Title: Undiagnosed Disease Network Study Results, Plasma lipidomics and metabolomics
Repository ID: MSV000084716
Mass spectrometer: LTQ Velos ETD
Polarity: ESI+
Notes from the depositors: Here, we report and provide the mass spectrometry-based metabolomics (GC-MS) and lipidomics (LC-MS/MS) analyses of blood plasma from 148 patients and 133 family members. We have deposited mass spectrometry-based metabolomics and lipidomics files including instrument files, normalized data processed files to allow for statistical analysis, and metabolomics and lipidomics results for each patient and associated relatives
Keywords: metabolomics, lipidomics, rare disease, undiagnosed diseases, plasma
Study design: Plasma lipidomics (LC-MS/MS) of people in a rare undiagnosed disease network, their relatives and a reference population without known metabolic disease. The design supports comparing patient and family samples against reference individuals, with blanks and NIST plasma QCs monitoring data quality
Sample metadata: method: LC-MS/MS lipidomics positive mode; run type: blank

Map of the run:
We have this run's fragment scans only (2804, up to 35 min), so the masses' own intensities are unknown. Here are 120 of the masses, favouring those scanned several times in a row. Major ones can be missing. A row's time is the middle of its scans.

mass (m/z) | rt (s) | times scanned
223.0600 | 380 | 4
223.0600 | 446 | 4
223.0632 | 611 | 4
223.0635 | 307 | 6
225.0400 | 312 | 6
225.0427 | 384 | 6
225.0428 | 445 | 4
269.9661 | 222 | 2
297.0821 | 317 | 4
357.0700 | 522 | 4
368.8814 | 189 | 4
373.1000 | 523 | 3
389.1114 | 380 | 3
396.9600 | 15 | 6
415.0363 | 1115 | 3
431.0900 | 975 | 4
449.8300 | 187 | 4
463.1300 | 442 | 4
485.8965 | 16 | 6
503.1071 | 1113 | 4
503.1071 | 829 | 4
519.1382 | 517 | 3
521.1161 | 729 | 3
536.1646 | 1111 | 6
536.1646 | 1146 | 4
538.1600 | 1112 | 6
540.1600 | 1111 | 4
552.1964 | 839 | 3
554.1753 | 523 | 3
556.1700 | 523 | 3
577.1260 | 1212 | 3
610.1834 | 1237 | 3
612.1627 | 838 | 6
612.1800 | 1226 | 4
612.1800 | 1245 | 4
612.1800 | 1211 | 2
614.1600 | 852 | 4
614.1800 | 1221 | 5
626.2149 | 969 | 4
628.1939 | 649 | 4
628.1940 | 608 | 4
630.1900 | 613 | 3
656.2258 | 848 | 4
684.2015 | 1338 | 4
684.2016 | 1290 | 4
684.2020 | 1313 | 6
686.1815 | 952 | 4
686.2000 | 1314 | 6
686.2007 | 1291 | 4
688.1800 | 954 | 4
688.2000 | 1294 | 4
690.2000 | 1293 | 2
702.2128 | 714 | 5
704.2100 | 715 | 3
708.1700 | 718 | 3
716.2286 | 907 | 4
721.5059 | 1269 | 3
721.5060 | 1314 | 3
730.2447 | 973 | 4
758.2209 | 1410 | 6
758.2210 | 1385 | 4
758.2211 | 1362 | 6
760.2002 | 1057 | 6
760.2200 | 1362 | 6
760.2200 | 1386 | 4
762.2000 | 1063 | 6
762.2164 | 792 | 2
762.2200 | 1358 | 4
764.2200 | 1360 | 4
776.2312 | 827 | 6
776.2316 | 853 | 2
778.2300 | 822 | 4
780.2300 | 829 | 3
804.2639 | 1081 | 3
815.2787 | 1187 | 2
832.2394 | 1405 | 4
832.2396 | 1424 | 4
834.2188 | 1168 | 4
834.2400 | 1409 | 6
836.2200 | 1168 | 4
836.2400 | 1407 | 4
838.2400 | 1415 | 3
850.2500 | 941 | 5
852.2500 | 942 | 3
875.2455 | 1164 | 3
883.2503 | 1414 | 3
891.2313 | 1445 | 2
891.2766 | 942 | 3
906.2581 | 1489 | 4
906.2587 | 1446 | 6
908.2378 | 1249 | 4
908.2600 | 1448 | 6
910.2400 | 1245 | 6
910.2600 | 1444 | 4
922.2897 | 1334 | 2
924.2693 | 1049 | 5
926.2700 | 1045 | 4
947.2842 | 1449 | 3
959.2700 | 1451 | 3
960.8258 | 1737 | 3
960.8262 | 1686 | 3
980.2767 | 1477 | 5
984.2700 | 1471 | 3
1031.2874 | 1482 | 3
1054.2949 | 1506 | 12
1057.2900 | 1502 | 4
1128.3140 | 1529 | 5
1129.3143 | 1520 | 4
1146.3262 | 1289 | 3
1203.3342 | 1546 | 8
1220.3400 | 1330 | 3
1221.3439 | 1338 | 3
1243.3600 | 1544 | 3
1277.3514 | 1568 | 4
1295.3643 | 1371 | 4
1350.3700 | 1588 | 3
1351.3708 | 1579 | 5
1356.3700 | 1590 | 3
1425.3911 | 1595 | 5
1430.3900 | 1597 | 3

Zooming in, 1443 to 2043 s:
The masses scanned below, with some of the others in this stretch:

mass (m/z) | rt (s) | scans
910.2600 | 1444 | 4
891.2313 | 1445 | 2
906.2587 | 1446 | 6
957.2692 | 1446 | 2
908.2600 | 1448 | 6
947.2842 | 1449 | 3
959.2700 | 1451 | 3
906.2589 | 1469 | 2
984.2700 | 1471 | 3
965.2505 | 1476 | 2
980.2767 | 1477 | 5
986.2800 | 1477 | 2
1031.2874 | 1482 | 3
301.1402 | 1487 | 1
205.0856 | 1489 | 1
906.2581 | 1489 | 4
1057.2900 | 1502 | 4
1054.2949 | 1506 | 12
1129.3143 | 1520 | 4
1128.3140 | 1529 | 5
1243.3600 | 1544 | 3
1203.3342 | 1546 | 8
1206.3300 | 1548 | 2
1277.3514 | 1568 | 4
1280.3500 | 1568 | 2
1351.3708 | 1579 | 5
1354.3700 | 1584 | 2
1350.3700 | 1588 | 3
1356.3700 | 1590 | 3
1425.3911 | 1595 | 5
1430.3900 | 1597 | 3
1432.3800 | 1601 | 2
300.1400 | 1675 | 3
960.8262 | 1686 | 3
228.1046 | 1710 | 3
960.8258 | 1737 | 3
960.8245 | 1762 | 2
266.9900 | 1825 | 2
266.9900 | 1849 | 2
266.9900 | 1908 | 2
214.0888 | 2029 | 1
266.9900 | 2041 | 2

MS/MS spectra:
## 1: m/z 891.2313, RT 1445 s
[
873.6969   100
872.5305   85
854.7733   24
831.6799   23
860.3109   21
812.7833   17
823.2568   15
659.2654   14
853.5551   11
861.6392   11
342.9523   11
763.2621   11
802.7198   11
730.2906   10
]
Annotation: Ion formula probably C42H44NaO20+.

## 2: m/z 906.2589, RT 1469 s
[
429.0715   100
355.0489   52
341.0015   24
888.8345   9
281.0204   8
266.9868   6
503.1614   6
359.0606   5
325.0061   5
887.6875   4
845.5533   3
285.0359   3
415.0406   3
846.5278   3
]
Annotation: Likely siloxane background ion. A better scan would help confirm this.

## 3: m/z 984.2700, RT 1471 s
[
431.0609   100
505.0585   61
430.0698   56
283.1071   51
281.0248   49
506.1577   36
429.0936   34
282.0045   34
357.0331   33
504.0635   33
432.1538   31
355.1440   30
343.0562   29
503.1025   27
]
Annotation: Likely siloxane background ion. A better scan would help confirm this.

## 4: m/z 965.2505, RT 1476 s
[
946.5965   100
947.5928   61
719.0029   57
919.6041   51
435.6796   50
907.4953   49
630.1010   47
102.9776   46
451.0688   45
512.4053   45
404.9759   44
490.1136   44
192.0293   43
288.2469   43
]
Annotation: Ion formula probably C43H49O25+. Another ion of the same compound would help confirm this.

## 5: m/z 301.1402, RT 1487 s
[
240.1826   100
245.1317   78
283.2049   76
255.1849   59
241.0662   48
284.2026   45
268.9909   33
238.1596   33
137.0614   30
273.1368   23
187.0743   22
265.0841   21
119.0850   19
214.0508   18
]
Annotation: Ion formula probably C16H22NaO4+. A better scan would help confirm this. Much of the strong signal is not assigned to this ion.

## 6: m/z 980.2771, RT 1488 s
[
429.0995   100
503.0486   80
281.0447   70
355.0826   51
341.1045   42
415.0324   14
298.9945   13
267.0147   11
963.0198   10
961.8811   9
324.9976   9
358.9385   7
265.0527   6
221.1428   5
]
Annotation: Likely formula C45H51NO22 ([M+Na]+, ion C45H51NNaO22+). A better scan would help confirm this.
Peak assignments:
  m/z 341.1045 C10H22NaO11+
  m/z 281.0447 C16H9O5+
  m/z 267.0147 C11H7O8+
  m/z 265.0527 C7H14NaO9+

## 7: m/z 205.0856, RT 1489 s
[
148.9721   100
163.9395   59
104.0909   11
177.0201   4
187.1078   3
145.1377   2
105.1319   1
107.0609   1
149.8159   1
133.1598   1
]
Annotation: Ion formula probably C12H13O3+. A better scan would help confirm this. Much of the strong signal is not assigned to this ion.

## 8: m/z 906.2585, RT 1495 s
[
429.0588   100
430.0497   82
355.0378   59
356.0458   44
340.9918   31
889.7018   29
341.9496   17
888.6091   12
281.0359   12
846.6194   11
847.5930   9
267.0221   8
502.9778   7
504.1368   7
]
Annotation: Likely siloxane background ion. A better scan would help confirm this.

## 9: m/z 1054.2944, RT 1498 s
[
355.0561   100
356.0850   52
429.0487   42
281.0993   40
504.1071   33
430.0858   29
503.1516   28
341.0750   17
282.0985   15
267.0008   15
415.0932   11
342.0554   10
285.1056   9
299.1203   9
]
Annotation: Likely siloxane background ion. A better scan would help confirm this.

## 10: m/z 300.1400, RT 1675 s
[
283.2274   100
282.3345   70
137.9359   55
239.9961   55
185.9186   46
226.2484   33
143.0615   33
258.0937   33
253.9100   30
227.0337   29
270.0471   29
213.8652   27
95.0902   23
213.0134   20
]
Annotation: Neutral losses: C3H6 to 258.0937.

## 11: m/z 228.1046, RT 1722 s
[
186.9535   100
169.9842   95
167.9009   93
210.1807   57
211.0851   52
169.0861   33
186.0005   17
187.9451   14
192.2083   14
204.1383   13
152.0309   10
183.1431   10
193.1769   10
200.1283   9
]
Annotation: Unknown.

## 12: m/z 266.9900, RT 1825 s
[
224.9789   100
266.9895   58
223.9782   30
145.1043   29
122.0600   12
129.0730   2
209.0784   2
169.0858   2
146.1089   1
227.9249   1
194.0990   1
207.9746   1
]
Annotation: Likely inorganic or metal-containing ion.

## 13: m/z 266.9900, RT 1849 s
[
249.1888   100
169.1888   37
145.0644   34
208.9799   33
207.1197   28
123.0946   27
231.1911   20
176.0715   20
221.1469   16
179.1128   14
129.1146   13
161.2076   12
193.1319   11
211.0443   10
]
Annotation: Likely inorganic or metal-containing ion. A better scan would help confirm this.

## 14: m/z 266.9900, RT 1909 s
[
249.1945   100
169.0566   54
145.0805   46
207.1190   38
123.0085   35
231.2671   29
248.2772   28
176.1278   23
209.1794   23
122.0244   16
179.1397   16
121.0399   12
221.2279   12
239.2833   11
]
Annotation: Likely inorganic or metal-containing ion. A better scan would help confirm this.

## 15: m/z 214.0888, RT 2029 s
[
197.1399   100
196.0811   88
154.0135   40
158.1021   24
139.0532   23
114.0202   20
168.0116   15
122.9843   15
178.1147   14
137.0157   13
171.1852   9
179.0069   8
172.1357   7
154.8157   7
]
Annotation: Not annotated.

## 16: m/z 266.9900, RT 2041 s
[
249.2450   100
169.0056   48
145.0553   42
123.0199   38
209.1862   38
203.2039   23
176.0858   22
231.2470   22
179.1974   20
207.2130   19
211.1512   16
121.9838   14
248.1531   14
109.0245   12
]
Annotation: Likely inorganic or metal-containing ion. A better scan would help confirm this.

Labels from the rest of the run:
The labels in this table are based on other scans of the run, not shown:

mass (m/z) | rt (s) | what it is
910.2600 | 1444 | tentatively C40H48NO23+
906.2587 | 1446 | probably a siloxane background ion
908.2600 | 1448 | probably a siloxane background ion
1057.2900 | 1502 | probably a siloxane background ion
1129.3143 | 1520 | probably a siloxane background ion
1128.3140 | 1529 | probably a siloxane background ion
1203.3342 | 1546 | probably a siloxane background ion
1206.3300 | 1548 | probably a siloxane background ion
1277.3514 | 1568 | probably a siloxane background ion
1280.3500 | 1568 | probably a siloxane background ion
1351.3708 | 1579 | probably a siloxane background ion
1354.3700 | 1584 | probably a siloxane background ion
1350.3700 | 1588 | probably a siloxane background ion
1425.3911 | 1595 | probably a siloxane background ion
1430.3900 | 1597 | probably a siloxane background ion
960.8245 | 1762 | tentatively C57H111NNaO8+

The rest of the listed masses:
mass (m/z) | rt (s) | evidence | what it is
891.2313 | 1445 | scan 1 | tentatively C42H44NaO20+
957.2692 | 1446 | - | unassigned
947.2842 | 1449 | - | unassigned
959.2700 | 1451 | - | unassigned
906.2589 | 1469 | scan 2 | probably a siloxane background ion
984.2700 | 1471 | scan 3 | probably a siloxane background ion
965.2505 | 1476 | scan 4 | tentatively C43H49O25+
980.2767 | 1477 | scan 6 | probably C45H51NO22 [M+Na]+
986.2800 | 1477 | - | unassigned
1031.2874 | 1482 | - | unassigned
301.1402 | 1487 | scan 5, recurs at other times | tentatively C16H22NaO4+ (the spectrum may be mixed) (perhaps background, or a peak's tail)
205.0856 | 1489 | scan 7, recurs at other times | tentatively C12H13O3+ (the spectrum may be mixed) (perhaps background, or a peak's tail)
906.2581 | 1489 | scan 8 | probably a siloxane background ion
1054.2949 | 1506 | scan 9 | probably a siloxane background ion
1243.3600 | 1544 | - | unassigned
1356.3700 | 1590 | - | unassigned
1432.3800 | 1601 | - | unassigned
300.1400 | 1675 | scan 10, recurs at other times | unassigned (perhaps background, or a peak's tail)
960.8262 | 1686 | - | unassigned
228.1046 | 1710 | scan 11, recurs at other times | unassigned (perhaps background, or a peak's tail)
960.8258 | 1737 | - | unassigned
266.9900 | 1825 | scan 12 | probably an inorganic or metal-containing ion
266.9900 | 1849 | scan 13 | probably an inorganic or metal-containing ion
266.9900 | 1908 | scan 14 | probably an inorganic or metal-containing ion
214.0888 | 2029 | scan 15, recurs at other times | unassigned (perhaps background, or a peak's tail)
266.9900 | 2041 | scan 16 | probably an inorganic or metal-containing ion